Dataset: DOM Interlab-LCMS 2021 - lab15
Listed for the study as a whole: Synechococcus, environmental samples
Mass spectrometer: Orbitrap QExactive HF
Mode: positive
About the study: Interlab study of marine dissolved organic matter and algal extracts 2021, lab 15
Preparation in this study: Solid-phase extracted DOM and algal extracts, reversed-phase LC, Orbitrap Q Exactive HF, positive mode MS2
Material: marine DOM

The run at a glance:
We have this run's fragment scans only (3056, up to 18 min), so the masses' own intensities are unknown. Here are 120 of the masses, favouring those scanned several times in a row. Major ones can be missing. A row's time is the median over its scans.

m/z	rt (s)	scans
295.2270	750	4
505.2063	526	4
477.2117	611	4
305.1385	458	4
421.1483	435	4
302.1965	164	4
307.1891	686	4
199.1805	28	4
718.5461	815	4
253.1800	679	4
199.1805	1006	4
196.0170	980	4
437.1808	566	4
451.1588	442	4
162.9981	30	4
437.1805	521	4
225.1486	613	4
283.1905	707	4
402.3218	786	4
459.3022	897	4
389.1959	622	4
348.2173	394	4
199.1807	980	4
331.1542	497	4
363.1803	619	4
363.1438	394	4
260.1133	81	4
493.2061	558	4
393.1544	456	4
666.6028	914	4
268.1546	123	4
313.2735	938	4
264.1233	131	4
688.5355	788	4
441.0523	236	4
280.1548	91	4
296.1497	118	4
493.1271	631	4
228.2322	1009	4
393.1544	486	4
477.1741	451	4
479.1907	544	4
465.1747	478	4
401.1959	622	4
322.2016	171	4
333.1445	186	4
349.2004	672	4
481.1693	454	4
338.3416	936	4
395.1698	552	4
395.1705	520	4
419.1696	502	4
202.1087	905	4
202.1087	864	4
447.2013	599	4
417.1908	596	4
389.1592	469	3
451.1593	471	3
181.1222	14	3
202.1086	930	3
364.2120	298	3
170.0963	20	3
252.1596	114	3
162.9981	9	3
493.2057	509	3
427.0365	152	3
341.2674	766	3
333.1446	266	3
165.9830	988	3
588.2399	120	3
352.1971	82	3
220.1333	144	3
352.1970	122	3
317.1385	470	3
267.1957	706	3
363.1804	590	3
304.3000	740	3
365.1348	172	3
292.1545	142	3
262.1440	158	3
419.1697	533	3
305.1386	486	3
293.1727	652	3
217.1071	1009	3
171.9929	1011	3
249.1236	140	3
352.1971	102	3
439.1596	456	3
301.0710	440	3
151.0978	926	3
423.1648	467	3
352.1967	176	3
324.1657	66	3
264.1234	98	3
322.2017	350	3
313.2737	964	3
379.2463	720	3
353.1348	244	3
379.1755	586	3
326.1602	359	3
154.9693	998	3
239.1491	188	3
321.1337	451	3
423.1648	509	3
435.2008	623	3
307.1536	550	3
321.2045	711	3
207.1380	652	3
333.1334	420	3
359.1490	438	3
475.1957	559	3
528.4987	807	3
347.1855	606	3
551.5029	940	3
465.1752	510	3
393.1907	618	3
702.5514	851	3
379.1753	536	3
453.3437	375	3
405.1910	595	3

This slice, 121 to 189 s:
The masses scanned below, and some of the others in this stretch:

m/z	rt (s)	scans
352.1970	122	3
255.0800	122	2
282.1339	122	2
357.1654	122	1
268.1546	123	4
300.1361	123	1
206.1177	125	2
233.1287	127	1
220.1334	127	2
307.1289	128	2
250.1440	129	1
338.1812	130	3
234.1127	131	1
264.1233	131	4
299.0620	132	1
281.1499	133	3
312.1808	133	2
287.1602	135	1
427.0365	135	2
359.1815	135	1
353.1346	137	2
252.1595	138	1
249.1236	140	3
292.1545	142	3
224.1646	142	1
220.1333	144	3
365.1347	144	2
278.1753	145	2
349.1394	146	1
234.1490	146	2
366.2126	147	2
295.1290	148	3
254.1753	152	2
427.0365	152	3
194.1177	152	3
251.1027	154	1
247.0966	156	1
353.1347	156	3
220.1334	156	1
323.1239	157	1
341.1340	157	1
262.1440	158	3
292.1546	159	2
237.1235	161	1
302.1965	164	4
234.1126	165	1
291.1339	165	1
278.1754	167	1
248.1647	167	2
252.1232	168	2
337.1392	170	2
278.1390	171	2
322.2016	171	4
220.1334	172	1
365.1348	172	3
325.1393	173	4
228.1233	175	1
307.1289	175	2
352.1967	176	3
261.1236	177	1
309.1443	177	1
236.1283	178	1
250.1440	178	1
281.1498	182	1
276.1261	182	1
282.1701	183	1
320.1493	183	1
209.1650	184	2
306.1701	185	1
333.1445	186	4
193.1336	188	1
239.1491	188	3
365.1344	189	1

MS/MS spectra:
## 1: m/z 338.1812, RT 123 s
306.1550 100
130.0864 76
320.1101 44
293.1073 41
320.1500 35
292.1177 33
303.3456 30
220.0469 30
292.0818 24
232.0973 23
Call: Tentative composition C14H28NO8+. The call may need more than this one scan.

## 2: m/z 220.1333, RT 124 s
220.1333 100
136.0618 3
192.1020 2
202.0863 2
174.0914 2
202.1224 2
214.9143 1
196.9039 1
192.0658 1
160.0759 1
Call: Ion formula C13H18NO2+; adduct and structure open. Confidence 0.94.
Peak assignments: 160.0759: C10H10NO+ loss of C3H8O; 174.0914: C11H12NO+ loss of C2H6O; 192.1020: C11H14NO2+ loss of C2H4; 202.1224: C13H16NO+ loss of H2O; 220.1333: precursor

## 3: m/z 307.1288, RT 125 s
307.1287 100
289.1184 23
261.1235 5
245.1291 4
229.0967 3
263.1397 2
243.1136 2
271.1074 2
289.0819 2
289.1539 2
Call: Ion formula C15H19N2O5+; adduct and structure open. Confidence 1.00.
Peak assignments: 243.1136: C14H15N2O2+ loss of CH2O2 + H2O; 245.1291: C14H17N2O2+ loss of CH2O3; 261.1235: C14H17N2O3+ loss of CH2O2; 263.1397: C14H19N2O3+ loss of CO2; 289.1184: C15H17N2O4+ loss of H2O; 307.1287: precursor

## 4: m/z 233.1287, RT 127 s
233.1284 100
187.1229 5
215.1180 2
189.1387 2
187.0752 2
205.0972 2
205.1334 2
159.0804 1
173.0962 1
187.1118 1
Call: C13H17N2O2+; most likely C13H16N2O2 as [M+H]+. No structure assigned. Confidence 0.78.
Peak assignments: 159.0804: C11H11O+ loss of C2H6N2O; 173.0962: C12H13O+ loss of CH4N2O; 187.0752: C12H11O2+ loss of CH6N2; 187.1229: C12H15N2+ loss of CH2O2; 189.1387: C12H17N2+ loss of CO2; 205.0972: C11H13N2O2+ loss of C2H4; 205.1334: C12H17N2O+ loss of CO; 215.1180: C13H15N2O+ loss of H2O; 233.1284: precursor

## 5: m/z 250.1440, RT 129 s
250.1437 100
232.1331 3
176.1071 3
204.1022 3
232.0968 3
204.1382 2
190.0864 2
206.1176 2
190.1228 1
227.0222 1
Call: Ion formula C14H20NO3+; adduct and structure open. Confidence 0.99.
Peak assignments: 176.1071: C11H14NO+ loss of C3H6O2; 190.0864: C11H12NO2+ loss of C3H8O; 190.1228: C12H16NO+ loss of C2H4O2; 204.1022: C12H14NO2+ loss of C2H6O; 204.1382: C13H18NO+ loss of CH2O2; 206.1176: C12H16NO2+ loss of C2H4O; 232.1331: C14H18NO2+ loss of H2O; 250.1437: precursor

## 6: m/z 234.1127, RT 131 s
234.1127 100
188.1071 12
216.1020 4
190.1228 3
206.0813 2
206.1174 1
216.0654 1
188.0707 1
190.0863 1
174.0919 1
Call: Ion formula C13H16NO3+; adduct and structure open. Confidence 1.00.
Peak assignments: 174.0919: C11H12NO+ loss of C2H4O2; 188.0707: C11H10NO2+ loss of C2H6O; 188.1071: C12H14NO+ loss of CH2O2; 190.0863: C11H12NO2+ loss of C2H4O; 190.1228: C12H16NO+ loss of CO2; 206.0813: C11H12NO3+ loss of C2H4; 206.1174: C12H16NO2+ loss of CO; 216.1020: C13H14NO2+ loss of H2O; 234.1127: precursor

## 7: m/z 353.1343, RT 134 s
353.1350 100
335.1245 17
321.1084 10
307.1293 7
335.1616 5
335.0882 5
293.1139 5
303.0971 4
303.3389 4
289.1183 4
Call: Tentative composition C16H21N2O7+. Confidence 0.89.
Peak assignments: 289.1183: C15H17N2O4+ loss of CH2O2 + H2O; 293.1139: C14H17N2O5+ loss of C2H4O2; 307.1293: C15H19N2O5+ loss of CH2O2; 321.1084: C15H17N2O6+ loss of CH4O; 335.1245: C16H19N2O6+ loss of H2O; 353.1350: precursor

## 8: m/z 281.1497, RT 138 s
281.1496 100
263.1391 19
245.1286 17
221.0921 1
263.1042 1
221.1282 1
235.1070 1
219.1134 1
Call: Ion formula C14H21N2O4+; adduct and structure open. Confidence 0.99.
Structure candidates for C14H20N2O4 [M+H]+, most likely first: NCCCC(NC(Cc1ccccc1)C(=O)O)C(=O)O: 0.16; 2,5-bis(propylamino)terephthalic acid, CCCNc1cc(C(=O)O)c(NCCC)cc1C(=O)O: 0.09; none of these: 0.75
Peak assignments: 221.0921: C11H13N2O3+ loss of C3H8O; 245.1286: C14H17N2O2+ loss of 2 H2O; 263.1391: C14H19N2O3+ loss of H2O; 281.1496: precursor

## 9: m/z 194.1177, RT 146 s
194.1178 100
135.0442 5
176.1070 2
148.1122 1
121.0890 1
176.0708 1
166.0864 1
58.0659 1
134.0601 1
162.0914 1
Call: Ion formula C11H16NO2+; adduct and structure open. Confidence 1.00.
Peak assignments: 58.0659: C3H8N+; 121.0890: C8H11N+•; 134.0601: C8H8NO+ loss of C3H8O; 135.0442: C8H7O2+ loss of C3H9N; 148.1122: C10H14N+ loss of CH2O2; 162.0914: C10H12NO+ loss of CH4O; 166.0864: C9H12NO2+ loss of C2H4; 176.1070: C11H14NO+ loss of H2O; 194.1178: precursor

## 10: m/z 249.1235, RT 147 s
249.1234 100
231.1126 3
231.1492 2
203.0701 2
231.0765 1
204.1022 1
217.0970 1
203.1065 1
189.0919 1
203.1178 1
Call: Ion formula C13H17N2O3+; adduct and structure open. Confidence 0.99.
Peak assignments: 189.0919: C12H13O2+ loss of CH4N2O; 203.0701: C12H11O3+ loss of CH6N2; 203.1178: C12H15N2O+ loss of CH2O2; 204.1022: C12H14NO2+ loss of CH3NO; 217.0970: C12H13N2O2+ loss of CH4O; 231.1126: C13H15N2O2+ loss of H2O; 249.1234: precursor

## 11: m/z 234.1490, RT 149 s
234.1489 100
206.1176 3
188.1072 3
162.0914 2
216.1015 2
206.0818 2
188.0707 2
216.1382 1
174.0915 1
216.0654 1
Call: Ion formula C14H20NO2+; adduct and structure open. Confidence 0.95.
Peak assignments: 162.0914: C10H12NO+ loss of C4H8O; 174.0915: C11H12NO+ loss of C3H8O; 188.1072: C12H14NO+ loss of C2H6O; 206.1176: C12H16NO2+ loss of C2H4; 216.1382: C14H18NO+ loss of H2O; 234.1489: precursor

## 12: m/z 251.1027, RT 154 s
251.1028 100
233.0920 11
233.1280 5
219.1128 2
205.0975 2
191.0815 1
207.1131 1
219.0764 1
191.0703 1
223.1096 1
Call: Ion formula C12H15N2O4+; adduct and structure open. Confidence 0.99.
Peak assignments: 191.0703: C11H11O3+ loss of CH4N2O; 191.0815: C10H11N2O2+ loss of C2H4O2; 205.0975: C11H13N2O2+ loss of CH2O2; 207.1131: C11H15N2O2+ loss of CO2; 219.0764: C11H11N2O3+ loss of CH4O; 233.0920: C12H13N2O3+ loss of H2O; 251.1028: precursor

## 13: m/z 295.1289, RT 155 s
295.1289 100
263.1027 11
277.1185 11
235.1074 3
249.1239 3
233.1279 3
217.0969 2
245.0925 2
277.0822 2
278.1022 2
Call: Ion formula C14H19N2O5+; adduct and structure open. Confidence 1.00.
Peak assignments: 217.0969: C12H13N2O2+ loss of C2H6O3; 245.0925: C13H13N2O3+; 249.1239: C13H17N2O3+ loss of CH2O2; 263.1027: C13H15N2O4+ loss of CH4O; 277.1185: C14H17N2O4+ loss of H2O; 278.1022: C14H16NO5+ loss of NH3; 295.1289: precursor

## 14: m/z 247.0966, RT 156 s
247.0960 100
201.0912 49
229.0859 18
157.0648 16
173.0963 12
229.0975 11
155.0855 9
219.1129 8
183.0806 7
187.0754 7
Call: Ion formula C14H15O4+; adduct and structure open. Confidence 1.00.
Peak assignments: 155.0855: C12H11+ loss of C2H4O4; 157.0648: C11H9O+ loss of C3H6O3; 173.0963: C12H13O+ loss of C2H2O3; 183.0806: C13H11O+ loss of CH2O2 + H2O; 187.0754: C12H11O2+ loss of C2H4O2; 201.0912: C13H13O2+ loss of CH2O2; 229.0859: C14H13O3+ loss of H2O; 247.0960: precursor

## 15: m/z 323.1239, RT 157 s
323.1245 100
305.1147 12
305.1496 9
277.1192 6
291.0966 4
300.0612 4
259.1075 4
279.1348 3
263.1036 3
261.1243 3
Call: Ion formula C15H19N2O6+; adduct and structure open. Confidence 0.99.
Peak assignments: 261.1243: C14H17N2O3+ loss of CH2O3; 263.1036: C13H15N2O4+ loss of C2H4O2; 277.1192: C14H17N2O4+ loss of CH2O2; 279.1348: C14H19N2O4+ loss of CO2; 305.1147: C15H17N2O5+ loss of H2O; 323.1245: precursor

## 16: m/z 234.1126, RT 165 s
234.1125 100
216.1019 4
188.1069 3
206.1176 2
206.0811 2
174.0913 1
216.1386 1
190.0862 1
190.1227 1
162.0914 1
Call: Ion formula C13H16NO3+; adduct and structure open. Confidence 1.00.
Peak assignments: 162.0914: C10H12NO+ loss of C3H4O2; 174.0913: C11H12NO+ loss of C2H4O2; 188.1069: C12H14NO+ loss of CH2O2; 190.0862: C11H12NO2+ loss of C2H4O; 190.1227: C12H16NO+ loss of CO2; 206.0811: C11H12NO3+ loss of C2H4; 206.1176: C12H16NO2+ loss of CO; 216.1019: C13H14NO2+ loss of H2O; 234.1125: precursor

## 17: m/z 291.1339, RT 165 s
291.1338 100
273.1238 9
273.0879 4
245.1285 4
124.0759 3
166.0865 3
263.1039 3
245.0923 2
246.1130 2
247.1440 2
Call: Ion formula C15H19N2O4+; adduct and structure open. Confidence 0.99.
Peak assignments: 124.0759: C7H10NO+; 166.0865: C9H12NO2+; 245.0923: C13H13N2O3+ loss of C2H6O; 245.1285: C14H17N2O2+ loss of CH2O2; 246.1130: C14H16NO3+ loss of CH3NO; 247.1440: C14H19N2O2+ loss of CO2; 263.1039: C13H15N2O4+ loss of C2H4; 273.1238: C15H17N2O3+ loss of H2O; 291.1338: precursor

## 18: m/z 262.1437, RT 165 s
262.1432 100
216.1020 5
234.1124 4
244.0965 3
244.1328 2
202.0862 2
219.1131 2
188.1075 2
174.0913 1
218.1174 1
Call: Ion formula C15H20NO3+; adduct and structure open. Confidence 0.99.
Peak assignments: 174.0913: C11H12NO+ loss of C4H8O2; 188.1075: C12H14NO+ loss of C3H6O2; 202.0862: C12H12NO2+ loss of C3H8O; 216.1020: C13H14NO2+ loss of C2H6O; 218.1174: C13H16NO2+ loss of C2H4O; 234.1124: C13H16NO3+ loss of C2H4; 262.1432: precursor

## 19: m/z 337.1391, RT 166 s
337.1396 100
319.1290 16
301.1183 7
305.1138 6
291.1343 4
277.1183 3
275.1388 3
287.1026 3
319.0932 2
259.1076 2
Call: Ion formula C16H21N2O6+; adduct and structure open. Confidence 0.99.
Peak assignments: 259.1076: C14H15N2O3+ loss of C2H6O3; 277.1183: C14H17N2O4+ loss of C2H4O2; 287.1026: C15H15N2O4+; 291.1343: C15H19N2O4+ loss of CH2O2; 301.1183: C16H17N2O4+ loss of 2 H2O; 305.1138: C15H17N2O5+ loss of CH4O; 319.1290: C16H19N2O5+ loss of H2O; 337.1396: precursor

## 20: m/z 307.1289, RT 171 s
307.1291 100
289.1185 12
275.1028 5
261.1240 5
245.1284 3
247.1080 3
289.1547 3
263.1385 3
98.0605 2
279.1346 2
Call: Ion formula C15H19N2O5+; adduct and structure open. Confidence 1.00.
Peak assignments: 98.0605: C5H8NO+; 245.1284: C14H17N2O2+ loss of CH2O3; 247.1080: C13H15N2O3+ loss of C2H4O2; 261.1240: C14H17N2O3+ loss of CH2O2; 275.1028: C14H15N2O4+ loss of CH4O; 279.1346: C14H19N2O4+ loss of CO; 289.1185: C15H17N2O4+ loss of H2O; 307.1291: precursor

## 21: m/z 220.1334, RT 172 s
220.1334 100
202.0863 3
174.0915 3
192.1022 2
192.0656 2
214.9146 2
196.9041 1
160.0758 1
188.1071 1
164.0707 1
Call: Ion formula C13H18NO2+; adduct and structure open. Confidence 0.95.
Peak assignments: 160.0758: C10H10NO+ loss of C3H8O; 164.0707: C9H10NO2+ loss of C4H8; 174.0915: C11H12NO+ loss of C2H6O; 188.1071: C12H14NO+ loss of CH4O; 192.1022: C11H14NO2+ loss of C2H4; 220.1334: precursor

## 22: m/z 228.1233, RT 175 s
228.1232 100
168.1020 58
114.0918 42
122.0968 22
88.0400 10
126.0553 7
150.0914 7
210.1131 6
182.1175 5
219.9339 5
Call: C11H18NO4+; most likely C11H17NO4 as [M+H]+. No structure assigned. Confidence 0.84.
Peak assignments: 88.0400: C3H6NO2+; 114.0918: C6H12NO+; 122.0968: C8H12N+; 126.0553: C6H8NO2+; 150.0914: C9H12NO+ loss of C2H6O3; 168.1020: C9H14NO2+ loss of C2H4O2; 182.1175: C10H16NO2+ loss of CH2O2; 210.1131: C11H16NO3+ loss of H2O; 228.1232: precursor

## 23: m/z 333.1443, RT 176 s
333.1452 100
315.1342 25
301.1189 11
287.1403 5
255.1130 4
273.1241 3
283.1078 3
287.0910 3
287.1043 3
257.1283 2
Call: Ion formula C17H21N2O5+; adduct and structure open. Confidence 1.00.
Peak assignments: 255.1130: C15H15N2O2+ loss of C2H6O3; 273.1241: C15H17N2O3+ loss of C2H4O2; 283.1078: C16H15N2O3+; 287.1043: C15H15N2O4+ loss of C2H6O; 287.1403: C16H19N2O3+ loss of CH2O2; 301.1189: C16H17N2O4+ loss of CH4O; 315.1342: C17H19N2O4+ loss of H2O; 333.1452: precursor

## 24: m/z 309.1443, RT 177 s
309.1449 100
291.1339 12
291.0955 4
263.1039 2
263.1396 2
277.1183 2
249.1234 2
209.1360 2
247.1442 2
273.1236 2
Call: C15H21N2O5+; most likely C15H20N2O5 as [M+H]+. No structure assigned. Confidence 0.71.
Peak assignments: 247.1442: C14H19N2O2+ loss of CH2O3; 249.1234: C13H17N2O3+ loss of C2H4O2; 263.1039: C13H15N2O4+ loss of C2H6O; 263.1396: C14H19N2O3+ loss of CH2O2; 273.1236: C15H17N2O3+ loss of 2 H2O; 277.1183: C14H17N2O4+ loss of CH4O; 291.1339: C15H19N2O4+ loss of H2O; 309.1449: precursor

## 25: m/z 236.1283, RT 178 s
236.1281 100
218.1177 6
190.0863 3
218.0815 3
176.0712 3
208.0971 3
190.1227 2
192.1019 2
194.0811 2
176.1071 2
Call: Ion formula C13H18NO3+; adduct and structure open. Confidence 1.00.
Peak assignments: 176.0712: C10H10NO2+ loss of C3H8O; 176.1071: C11H14NO+ loss of C2H4O2; 190.0863: C11H12NO2+ loss of C2H6O; 190.1227: C12H16NO+ loss of CH2O2; 192.1019: C11H14NO2+ loss of C2H4O; 194.0811: C10H12NO3+ loss of C3H6; 208.0971: C11H14NO3+ loss of C2H4; 218.1177: C13H16NO2+ loss of H2O; 236.1281: precursor

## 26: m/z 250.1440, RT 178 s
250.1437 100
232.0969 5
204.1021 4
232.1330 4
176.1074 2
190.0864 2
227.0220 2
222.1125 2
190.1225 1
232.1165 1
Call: Ion formula C14H20NO3+; adduct and structure open. Confidence 0.99.
Peak assignments: 176.1074: C11H14NO+ loss of C3H6O2; 190.0864: C11H12NO2+ loss of C3H8O; 190.1225: C12H16NO+ loss of C2H4O2; 204.1021: C12H14NO2+ loss of C2H6O; 222.1125: C12H16NO3+ loss of C2H4; 232.1330: C14H18NO2+ loss of H2O; 250.1437: precursor

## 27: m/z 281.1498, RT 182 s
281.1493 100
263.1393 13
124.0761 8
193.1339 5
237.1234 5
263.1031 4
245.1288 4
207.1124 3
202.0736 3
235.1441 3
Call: Ion formula C14H21N2O4+; adduct and structure open. Confidence 0.97.
Peak assignments: 124.0761: C7H10NO+; 193.1339: C11H17N2O+ loss of C3H4O3; 202.0736: C11H10N2O2+•; 235.1441: C13H19N2O2+ loss of CH2O2; 237.1234: C12H17N2O3+ loss of C2H4O; 245.1288: C14H17N2O2+ loss of 2 H2O; 263.1393: C14H19N2O3+ loss of H2O; 281.1493: precursor

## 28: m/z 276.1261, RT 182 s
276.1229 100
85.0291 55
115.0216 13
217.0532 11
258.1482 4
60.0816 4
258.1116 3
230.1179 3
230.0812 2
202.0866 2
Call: Ranked ion formulas (unconfirmed): C12H22NO4S+ 0.87. Top candidate: [M+H]+ of C12H21NO4S. Assuming C12H22NO4S+: fragments: 217.0532 C9H13O4S+, 115.0216 C5H7OS+, 85.0291 C4H5O2+, 60.0816 C3H10N+. Neutral losses: C3H9N to 217.0532.

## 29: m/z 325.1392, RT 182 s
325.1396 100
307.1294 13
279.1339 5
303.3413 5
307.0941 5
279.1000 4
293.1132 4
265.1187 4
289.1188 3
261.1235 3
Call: C15H21N2O6+; most likely C15H20N2O6 as [M+H]+. No structure assigned. Confidence 0.75.
Peak assignments: 261.1235: C14H17N2O3+ loss of CH2O2 + H2O; 265.1187: C13H17N2O4+ loss of C2H4O2; 279.1339: C14H19N2O4+ loss of CH2O2; 289.1188: C15H17N2O4+ loss of 2 H2O; 293.1132: C14H17N2O5+ loss of CH4O; 307.1294: C15H19N2O5+ loss of H2O; 325.1396: precursor

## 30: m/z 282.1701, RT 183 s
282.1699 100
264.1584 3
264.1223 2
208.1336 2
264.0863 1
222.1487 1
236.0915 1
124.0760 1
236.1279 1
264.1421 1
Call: C15H24NO4+; most likely C15H23NO4 as [M+H]+. No structure assigned.

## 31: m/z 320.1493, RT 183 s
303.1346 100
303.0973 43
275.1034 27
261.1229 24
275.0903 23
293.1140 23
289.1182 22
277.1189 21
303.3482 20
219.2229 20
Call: Tentative composition C17H22NO5+. Some main peaks are unassigned, so the spectrum may be mixed.

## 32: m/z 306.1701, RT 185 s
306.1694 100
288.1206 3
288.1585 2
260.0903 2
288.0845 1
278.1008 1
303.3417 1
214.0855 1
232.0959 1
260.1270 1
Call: Tentative composition C17H24NO4+.

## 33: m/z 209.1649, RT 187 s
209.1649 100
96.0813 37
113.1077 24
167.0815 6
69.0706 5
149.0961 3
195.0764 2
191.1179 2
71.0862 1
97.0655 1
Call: Ion formula C12H21N2O+; adduct and structure open. Confidence 0.99.
Peak assignments: 69.0706: C5H9+; 96.0813: C6H10N+; 113.1077: C6H13N2+ loss of C6H8O; 149.0961: C10H13O+ loss of C2H8N2; 209.1649: precursor

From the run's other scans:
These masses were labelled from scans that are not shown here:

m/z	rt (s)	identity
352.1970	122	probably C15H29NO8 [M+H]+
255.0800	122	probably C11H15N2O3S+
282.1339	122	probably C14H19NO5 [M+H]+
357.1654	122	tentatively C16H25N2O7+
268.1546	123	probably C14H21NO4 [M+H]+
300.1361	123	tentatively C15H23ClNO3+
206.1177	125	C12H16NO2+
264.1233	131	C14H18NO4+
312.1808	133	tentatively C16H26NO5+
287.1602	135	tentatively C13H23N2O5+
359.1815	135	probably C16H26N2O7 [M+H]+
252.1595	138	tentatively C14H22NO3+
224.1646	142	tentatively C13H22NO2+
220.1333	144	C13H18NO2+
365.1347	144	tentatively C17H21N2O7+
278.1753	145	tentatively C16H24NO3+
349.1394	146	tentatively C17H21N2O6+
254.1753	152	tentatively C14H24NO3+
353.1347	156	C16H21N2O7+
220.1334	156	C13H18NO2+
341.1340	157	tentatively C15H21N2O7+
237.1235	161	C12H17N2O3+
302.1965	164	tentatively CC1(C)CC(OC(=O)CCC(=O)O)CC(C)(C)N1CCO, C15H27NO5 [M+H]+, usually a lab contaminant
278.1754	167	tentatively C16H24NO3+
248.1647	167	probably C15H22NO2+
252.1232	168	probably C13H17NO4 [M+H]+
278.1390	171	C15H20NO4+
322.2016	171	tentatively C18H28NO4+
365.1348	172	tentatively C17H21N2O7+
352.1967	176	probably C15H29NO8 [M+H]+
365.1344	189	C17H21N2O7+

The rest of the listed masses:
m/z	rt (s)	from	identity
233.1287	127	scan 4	probably C13H16N2O2 [M+H]+
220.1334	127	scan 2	C13H18NO2+
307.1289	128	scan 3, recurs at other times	C15H19N2O5+ (perhaps background, or a peak's tail)
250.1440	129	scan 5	C14H20NO3+
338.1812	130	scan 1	tentatively C14H28NO8+
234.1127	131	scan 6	C13H16NO3+
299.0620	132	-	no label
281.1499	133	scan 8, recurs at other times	C14H21N2O4+ (perhaps background, or a peak's tail)
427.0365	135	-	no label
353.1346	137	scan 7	tentatively C16H21N2O7+
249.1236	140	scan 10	C13H17N2O3+
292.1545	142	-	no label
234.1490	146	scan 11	C14H20NO2+
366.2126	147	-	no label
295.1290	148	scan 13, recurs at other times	C14H19N2O5+ (perhaps background, or a peak's tail)
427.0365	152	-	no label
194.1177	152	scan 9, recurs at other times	C11H16NO2+ (perhaps background, or a peak's tail)
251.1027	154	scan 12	C12H15N2O4+
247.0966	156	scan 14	C14H15O4+
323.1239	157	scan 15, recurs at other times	C15H19N2O6+ (perhaps background, or a peak's tail)
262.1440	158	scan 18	C15H20NO3+
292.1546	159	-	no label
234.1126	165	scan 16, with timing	probably [M+H-H2O]+ of the molecule that gives 252.1232 (C13H17NO4)
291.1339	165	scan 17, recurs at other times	C15H19N2O4+ (perhaps background, or a peak's tail)
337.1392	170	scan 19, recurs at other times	C16H21N2O6+ (perhaps background, or a peak's tail)
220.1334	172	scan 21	C13H18NO2+
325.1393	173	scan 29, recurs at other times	probably C15H20N2O6 [M+H]+ (perhaps background, or a peak's tail)
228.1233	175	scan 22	probably C11H17NO4 [M+H]+
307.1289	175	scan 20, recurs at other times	C15H19N2O5+ (perhaps background, or a peak's tail)
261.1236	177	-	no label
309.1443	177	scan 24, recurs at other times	probably C15H20N2O5 [M+H]+ (perhaps background, or a peak's tail)
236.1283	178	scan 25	C13H18NO3+
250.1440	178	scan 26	C14H20NO3+
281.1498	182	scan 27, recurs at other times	C14H21N2O4+ (perhaps background, or a peak's tail)
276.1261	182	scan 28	no label
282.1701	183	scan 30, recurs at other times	probably C15H23NO4 [M+H]+ (perhaps background, or a peak's tail)
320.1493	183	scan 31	tentatively C17H22NO5+ (the spectrum may be mixed)
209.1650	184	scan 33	C12H21N2O+
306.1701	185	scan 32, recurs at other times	tentatively C17H24NO4+ (perhaps background, or a peak's tail)
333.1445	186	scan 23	C17H21N2O5+
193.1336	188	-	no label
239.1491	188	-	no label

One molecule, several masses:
- At 168 s, 2 masses probably come from one molecule, C13H17NO4: 252.1232 [M+H]+ and 234.1126 [M+H-H2O]+.